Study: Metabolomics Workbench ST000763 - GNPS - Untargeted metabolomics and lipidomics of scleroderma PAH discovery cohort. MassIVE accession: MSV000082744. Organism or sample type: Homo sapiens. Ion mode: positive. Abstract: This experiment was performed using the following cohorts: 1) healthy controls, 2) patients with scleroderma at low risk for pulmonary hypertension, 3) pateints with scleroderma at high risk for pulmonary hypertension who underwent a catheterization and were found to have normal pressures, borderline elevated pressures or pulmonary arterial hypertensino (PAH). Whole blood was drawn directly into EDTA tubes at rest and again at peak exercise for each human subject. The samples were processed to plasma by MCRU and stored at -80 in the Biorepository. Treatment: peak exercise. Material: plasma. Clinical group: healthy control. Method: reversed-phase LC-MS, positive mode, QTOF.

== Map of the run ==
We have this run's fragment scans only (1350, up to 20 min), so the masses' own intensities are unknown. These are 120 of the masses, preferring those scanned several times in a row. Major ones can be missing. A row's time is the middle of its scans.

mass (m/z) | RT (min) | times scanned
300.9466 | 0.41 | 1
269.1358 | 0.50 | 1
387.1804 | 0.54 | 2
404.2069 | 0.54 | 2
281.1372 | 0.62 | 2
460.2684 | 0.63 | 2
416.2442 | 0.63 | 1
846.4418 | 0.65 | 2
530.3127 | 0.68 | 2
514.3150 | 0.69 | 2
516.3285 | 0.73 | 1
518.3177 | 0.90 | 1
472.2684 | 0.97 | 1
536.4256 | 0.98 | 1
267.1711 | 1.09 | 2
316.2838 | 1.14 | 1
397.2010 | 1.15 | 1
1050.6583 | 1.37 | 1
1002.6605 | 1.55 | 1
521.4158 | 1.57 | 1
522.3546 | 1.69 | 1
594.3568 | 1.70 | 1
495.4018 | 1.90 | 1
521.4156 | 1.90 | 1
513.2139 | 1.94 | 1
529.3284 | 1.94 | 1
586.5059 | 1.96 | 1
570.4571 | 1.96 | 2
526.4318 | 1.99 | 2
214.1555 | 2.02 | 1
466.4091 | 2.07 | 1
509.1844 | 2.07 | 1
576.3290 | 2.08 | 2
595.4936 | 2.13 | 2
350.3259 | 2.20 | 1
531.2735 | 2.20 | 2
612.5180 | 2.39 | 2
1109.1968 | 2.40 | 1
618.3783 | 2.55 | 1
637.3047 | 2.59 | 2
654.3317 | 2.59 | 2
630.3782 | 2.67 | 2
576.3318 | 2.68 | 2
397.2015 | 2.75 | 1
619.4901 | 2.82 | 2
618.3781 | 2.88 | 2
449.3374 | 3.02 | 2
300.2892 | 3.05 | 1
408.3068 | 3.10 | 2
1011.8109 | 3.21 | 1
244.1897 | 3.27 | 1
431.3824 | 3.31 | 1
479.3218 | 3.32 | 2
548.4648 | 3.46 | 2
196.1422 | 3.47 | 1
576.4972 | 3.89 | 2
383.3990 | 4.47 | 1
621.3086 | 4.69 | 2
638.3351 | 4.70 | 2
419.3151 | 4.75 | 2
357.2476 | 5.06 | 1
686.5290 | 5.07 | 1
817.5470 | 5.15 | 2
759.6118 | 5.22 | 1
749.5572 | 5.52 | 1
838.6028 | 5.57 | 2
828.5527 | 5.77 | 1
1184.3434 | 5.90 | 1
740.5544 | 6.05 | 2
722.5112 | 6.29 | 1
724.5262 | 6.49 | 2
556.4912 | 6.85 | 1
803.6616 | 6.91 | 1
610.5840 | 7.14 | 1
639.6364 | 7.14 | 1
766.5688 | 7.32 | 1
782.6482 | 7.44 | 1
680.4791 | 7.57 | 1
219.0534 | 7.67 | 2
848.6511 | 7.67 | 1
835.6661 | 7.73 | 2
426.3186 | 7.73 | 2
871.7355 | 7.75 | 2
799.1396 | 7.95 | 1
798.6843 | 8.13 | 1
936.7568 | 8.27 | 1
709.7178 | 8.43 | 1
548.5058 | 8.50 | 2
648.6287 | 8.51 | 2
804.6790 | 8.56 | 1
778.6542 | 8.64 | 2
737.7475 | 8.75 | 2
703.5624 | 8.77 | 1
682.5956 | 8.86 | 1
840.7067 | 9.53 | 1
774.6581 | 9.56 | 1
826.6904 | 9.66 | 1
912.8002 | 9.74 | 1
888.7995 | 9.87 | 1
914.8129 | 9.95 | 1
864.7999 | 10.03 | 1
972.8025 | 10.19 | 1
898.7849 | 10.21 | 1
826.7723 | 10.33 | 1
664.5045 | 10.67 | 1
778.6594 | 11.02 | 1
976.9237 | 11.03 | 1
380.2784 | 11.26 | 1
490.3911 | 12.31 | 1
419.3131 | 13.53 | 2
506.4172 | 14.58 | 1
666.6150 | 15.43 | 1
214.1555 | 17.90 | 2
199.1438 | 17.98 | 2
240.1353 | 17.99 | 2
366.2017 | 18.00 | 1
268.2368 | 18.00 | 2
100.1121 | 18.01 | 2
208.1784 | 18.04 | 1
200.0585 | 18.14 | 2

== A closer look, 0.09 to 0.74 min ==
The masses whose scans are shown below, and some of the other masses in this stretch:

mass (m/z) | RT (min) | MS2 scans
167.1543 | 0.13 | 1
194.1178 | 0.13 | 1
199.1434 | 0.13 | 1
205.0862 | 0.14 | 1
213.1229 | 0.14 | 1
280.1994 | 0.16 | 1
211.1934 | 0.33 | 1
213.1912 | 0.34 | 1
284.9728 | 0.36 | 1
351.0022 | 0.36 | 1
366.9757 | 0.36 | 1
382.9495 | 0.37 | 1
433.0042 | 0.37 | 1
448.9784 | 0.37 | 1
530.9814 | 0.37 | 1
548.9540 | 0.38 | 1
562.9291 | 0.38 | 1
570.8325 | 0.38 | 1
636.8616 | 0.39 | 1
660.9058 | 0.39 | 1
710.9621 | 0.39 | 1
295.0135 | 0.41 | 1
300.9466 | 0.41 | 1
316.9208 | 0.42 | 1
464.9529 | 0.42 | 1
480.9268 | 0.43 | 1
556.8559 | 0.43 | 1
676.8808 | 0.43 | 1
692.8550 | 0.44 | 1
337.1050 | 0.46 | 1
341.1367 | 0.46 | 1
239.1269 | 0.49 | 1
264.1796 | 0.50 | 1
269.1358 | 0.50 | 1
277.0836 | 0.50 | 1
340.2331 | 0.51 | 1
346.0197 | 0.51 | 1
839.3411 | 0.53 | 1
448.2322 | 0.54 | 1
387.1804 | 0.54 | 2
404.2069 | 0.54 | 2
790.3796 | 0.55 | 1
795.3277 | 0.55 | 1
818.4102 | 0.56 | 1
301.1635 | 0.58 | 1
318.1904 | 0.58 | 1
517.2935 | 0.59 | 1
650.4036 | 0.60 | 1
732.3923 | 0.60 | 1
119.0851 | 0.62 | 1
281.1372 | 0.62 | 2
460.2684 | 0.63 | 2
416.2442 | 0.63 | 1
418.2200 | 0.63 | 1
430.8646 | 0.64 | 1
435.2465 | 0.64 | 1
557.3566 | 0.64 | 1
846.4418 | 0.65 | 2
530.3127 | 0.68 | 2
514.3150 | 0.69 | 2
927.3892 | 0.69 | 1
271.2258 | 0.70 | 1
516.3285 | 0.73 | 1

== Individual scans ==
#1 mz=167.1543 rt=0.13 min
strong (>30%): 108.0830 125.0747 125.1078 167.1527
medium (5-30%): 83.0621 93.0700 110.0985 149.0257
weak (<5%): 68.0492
Mass differences fit C3H6 to 125.1078. Small ions: 125.1078 C7H13N2+, 93.0700 C7H9+.

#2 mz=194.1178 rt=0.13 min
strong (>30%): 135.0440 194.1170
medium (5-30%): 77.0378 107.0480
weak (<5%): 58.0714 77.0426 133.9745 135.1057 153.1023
Tentatively (4-carboxyphenyl)methyl-trimethylazanium, C[N+](C)(C)Cc1ccc(C(=O)O)cc1 (C11H16NO2, [M]+). A better scan would help confirm this.
Fragment ions:
  194.1170 C11H16NO2+ (precursor)
  135.0440 C8H7O2+
  77.0378 C6H5+
Candidates for C11H16NO2 [M]+, with the chance of each:
  (4-carboxyphenyl)methyl-trimethylazanium, C[N+](C)(C)Cc1ccc(C(=O)O)cc1, p=0.53
  (3-carboxyphenyl)methyl-trimethylazanium, C[N+](C)(C)Cc1cccc(C(=O)O)c1, p=0.06
  not listed, p=0.41

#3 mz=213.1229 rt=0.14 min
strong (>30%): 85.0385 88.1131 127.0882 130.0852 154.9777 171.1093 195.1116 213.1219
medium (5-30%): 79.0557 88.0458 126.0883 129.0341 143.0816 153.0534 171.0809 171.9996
Small ions: 143.0816 C6H11N2O2+, 88.1131 C5H14N+.

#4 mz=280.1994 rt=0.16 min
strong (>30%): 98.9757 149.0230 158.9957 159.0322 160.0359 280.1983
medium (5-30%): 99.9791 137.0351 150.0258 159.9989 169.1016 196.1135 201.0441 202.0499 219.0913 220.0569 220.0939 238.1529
Mass differences fit C3H6 to 238.1529.

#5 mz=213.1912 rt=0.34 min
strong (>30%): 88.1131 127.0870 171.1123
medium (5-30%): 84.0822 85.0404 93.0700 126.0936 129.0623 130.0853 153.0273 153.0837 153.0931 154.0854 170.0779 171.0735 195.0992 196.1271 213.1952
No annotation.

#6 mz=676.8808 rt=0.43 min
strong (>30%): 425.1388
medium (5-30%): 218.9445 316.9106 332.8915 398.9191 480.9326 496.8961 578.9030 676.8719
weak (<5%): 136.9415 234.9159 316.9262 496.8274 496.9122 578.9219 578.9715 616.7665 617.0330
Likely inorganic or metal-containing ion.

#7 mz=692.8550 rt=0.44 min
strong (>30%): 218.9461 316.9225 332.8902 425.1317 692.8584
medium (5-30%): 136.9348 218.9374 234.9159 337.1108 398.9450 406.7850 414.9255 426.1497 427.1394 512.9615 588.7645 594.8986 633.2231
Likely inorganic or metal-containing ion.

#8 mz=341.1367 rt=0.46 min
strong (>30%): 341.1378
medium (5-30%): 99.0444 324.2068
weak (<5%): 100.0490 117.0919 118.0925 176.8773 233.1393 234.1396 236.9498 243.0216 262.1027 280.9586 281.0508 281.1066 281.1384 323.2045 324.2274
Small ions: 117.0919 C6H13O2+, 99.0444 C5H7O2+.

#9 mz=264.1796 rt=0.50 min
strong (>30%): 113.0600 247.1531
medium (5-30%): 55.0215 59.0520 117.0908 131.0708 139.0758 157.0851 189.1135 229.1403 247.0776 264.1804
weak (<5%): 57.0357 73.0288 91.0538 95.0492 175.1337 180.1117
Likely formula C12H22O5 ([M+NH4]+, ion C12H26NO5+).
Fragment ions:
  264.1804 C12H26NO5+ (precursor)
  247.1531 C12H23O5+
  175.1337 C9H19O3+
  139.0758 C8H11O2+
  131.0708 C6H11O3+
  117.0908 C6H13O2+
  113.0600 C6H9O2+
  95.0492 C6H7O+
  73.0288 C3H5O2+

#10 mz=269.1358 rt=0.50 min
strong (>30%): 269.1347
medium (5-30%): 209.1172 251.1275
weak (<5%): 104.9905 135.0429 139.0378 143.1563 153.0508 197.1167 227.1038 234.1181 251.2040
Elutes with scan 9, and together they fit one molecule, C12H22O5, as [M+NH4]+ there and [M+Na]+ here. So this ion is probably C12H22NaO5+.
Fragment ions:
  269.1347 C12H22NaO5+ (precursor)
  209.1172 C12H17O3+
  197.1167 C11H17O3+

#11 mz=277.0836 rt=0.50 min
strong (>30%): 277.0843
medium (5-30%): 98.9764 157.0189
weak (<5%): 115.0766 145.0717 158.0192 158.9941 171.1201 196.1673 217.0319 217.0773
Tentative composition C16H14NaO3+. Another ion of the same compound would help confirm this.

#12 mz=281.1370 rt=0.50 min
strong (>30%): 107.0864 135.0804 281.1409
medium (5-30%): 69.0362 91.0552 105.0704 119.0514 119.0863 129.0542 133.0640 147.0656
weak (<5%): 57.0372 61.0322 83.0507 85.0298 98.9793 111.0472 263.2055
Mass differences fit C6H10O4 to 135.0804. Small ions: 119.0863 C9H11+, 107.0864 C8H11+, 105.0704 C8H9+, 91.0552 C7H7+. Ranked ion formulas (unconfirmed): C15H21O5+ 0.48.

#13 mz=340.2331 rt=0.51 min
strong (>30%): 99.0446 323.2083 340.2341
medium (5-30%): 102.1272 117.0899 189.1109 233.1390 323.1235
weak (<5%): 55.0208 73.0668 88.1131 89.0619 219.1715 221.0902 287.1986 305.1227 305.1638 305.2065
Likely formula C15H30O7 ([M+NH4]+, ion C15H34NO7+).
Fragment ions:
  340.2341 C15H34NO7+ (precursor)
  323.2083 C15H31O7+
  99.0446 C5H7O2+
Candidates for C15H30O7 [M+NH4]+, with the chance of each:
  CCOCCOCCOCCC(=O)OCCOCCOCC (in silico), p=0.20
  not listed, p=0.80

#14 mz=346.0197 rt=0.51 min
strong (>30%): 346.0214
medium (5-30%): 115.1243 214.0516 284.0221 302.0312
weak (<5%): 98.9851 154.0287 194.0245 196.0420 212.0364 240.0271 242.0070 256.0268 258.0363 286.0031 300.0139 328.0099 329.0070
Likely metal adduct ion.

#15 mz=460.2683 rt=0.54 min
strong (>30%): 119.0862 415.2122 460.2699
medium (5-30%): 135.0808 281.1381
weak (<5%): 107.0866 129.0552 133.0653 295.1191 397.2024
Tentative composition C26H38NO6+.
Fragment ions:
  460.2699 C26H38NO6+ (precursor)
  415.2122 C24H31O6+
  281.1381 C15H21O5+
  135.0808 C9H11O+
  119.0862 C9H11+

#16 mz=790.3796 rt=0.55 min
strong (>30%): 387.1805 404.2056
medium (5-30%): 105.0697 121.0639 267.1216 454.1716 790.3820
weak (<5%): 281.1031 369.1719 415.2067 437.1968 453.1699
Tentative composition C44H56NO12+. Another ion of the same compound would help confirm this.
Fragment ions:
  790.3820 C44H56NO12+ (precursor)
  454.1716 C21H28NO10+
  453.1699 C29H25O5+
  404.2056 C22H30NO6+
  387.1805 C22H27O6+
  281.1031 C14H17O6+
  267.1216 C14H19O5+
  105.0697 C8H9+

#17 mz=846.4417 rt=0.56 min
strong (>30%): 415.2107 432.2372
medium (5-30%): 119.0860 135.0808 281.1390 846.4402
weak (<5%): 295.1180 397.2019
Small ions: 135.0808 C9H11O+, 119.0860 C9H11+.

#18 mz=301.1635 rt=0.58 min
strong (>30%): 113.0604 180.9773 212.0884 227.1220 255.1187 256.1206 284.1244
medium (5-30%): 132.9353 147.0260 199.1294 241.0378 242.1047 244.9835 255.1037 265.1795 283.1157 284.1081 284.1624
Tentative composition C15H25O6+. This spectrum alone may not be enough to confirm it.

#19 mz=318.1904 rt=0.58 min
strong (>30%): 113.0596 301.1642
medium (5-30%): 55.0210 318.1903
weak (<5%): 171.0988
Mass differences fit NH3 to 301.1642. Ranked ion formulas (unconfirmed): C15H28NO6+ 0.77. If C15H28NO6+: assigned ions: 301.1642 C15H25O6+, 113.0596 C6H9O2+.

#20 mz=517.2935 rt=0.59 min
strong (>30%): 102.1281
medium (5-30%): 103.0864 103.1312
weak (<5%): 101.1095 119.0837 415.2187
Small ions: 103.0864 C4H11N2O+, 102.1281 C6H16N+.

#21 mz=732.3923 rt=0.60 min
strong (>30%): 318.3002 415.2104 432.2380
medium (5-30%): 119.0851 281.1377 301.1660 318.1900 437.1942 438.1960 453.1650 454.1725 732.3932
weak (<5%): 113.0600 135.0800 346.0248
Small ions: 119.0851 C9H11+. Ranked ion formulas (unconfirmed): C39H58NO12+ 0.14.

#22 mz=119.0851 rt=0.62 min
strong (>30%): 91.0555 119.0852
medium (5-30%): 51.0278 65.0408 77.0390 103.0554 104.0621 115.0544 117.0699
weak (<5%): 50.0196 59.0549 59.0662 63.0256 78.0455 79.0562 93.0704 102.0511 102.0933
The ion is C9H11+. Possibly formed in the source.

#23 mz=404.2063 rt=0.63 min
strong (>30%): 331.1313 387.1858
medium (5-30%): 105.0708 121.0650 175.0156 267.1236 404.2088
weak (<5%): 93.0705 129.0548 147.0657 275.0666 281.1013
Tentative composition C22H30NO6+.

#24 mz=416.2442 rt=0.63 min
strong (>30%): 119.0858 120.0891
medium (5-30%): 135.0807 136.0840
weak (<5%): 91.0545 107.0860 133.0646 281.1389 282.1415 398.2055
Small ions: 135.0807 C9H11O+, 119.0858 C9H11+.

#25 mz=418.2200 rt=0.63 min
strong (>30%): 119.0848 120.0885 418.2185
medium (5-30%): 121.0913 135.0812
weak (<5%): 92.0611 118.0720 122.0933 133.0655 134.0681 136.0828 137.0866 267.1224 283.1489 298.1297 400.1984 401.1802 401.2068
Small ions: 135.0812 C9H11O+, 119.0848 C9H11+.

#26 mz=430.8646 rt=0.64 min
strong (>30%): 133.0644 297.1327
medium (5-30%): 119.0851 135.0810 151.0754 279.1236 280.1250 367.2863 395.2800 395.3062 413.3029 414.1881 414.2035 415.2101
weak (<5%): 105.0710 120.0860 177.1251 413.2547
Small ions: 135.0810 C9H11O+, 119.0851 C9H11+.

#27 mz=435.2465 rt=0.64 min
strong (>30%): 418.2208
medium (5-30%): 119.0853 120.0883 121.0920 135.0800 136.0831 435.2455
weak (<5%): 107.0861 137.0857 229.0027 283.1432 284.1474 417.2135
Mass differences fit NH3 to 418.2208. Small ions: 119.0853 C9H11+.

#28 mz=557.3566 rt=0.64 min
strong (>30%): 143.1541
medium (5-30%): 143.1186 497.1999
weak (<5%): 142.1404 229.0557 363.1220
Small ions: 143.1541 C8H19N2+, 143.1186 C7H15N2O+. Ranked ion formulas (unconfirmed): C32H49N2O6+ 0.17.

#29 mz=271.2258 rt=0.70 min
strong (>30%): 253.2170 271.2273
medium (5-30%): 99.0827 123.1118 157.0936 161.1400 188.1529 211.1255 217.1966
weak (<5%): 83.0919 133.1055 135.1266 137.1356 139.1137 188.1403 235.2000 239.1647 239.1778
Likely formula C16H30O3 ([M+H]+, ion C16H31O3+).
Fragment ions:
  271.2273 C16H31O3+ (precursor)
  253.2170 C16H29O2+
  217.1966 C16H25+
Candidates for C16H30O3 [M+H]+, with the chance of each:
  2-(5-decyloxolan-2-yl)acetic acid, CCCCCCCCCCC1CCC(CC(=O)O)O1, p=0.06
  8-Oxohexadecanoic acid, CCCCCCCCC(=O)CCCCCCC(=O)O, p=0.06
  11-Oxohexadecanoic acid, CCCCCC(=O)CCCCCCCCCC(=O)O, p=0.05
  not listed, p=0.83

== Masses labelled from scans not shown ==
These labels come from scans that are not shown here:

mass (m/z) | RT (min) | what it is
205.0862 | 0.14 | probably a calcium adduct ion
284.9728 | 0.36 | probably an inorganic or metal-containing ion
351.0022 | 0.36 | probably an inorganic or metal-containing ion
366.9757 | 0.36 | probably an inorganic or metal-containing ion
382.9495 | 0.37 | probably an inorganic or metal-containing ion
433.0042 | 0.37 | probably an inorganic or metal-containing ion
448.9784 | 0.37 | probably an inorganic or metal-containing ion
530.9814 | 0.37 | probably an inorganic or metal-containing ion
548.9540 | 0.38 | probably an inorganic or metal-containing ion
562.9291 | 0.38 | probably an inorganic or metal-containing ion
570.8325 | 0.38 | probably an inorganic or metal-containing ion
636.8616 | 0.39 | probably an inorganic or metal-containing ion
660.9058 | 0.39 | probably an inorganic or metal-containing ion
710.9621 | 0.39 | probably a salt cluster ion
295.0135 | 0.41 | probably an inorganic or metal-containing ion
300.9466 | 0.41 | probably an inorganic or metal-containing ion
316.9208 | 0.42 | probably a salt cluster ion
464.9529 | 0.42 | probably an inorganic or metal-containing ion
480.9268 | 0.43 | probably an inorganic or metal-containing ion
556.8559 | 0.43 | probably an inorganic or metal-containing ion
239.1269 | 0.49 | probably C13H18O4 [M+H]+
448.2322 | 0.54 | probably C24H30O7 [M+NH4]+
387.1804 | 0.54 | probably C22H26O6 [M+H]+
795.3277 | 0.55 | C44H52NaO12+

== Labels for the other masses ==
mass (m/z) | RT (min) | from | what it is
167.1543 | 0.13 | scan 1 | unlabelled
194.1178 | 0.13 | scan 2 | tentatively (4-carboxyphenyl)methyl-trimethylazanium, C11H16NO2 [M]+, usually a lab contaminant
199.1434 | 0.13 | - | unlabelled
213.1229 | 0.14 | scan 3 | unlabelled
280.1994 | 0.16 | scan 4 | unlabelled
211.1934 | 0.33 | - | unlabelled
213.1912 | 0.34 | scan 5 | unlabelled
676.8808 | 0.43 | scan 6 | probably an inorganic or metal-containing ion
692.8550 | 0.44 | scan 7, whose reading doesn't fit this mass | unlabelled
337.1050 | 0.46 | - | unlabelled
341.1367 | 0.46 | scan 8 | unlabelled
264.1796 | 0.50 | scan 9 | probably C12H22O5 [M+NH4]+
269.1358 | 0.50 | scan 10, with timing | probably [M+Na]+ of the molecule that gives 264.1796 (C12H22O5)
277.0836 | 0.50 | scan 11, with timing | tentatively C16H14NaO3+, though it may just be [M+K]+ of the molecule that gives 239.1269 (C13H18O4)
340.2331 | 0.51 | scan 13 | probably C15H30O7 [M+NH4]+
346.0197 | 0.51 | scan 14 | probably a metal adduct ion
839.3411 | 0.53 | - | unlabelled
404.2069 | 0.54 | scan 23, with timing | probably [M+NH4]+ of the molecule that gives 387.1804 (C22H26O6)
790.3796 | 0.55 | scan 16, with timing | probably [2M+NH4]+ of the molecule that gives 387.1804 (C22H26O6)
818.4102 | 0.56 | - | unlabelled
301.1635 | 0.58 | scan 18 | tentatively C15H25O6+
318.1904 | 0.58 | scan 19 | unlabelled
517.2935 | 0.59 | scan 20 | unlabelled
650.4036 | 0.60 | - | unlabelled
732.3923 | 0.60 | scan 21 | unlabelled
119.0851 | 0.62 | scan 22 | probably C9H11+
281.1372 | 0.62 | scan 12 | unlabelled
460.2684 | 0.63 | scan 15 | tentatively C26H38NO6+
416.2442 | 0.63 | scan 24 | unlabelled
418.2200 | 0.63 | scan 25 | unlabelled
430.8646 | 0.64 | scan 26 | unlabelled
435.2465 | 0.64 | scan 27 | unlabelled
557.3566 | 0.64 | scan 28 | unlabelled
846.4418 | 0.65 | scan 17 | unlabelled
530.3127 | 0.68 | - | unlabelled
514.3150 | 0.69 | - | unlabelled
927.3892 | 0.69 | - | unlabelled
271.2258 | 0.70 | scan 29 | probably C16H30O3 [M+H]+
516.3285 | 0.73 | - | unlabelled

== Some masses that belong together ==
- At 0.50 min, 2 masses probably come from one molecule, C12H22O5: 264.1796 [M+NH4]+ and 269.1358 [M+Na]+.
- At 0.54 min, 3 masses probably come from one molecule, C22H26O6: 387.1804 [M+H]+, 404.2069 [M+NH4]+ and 790.3796 [2M+NH4]+.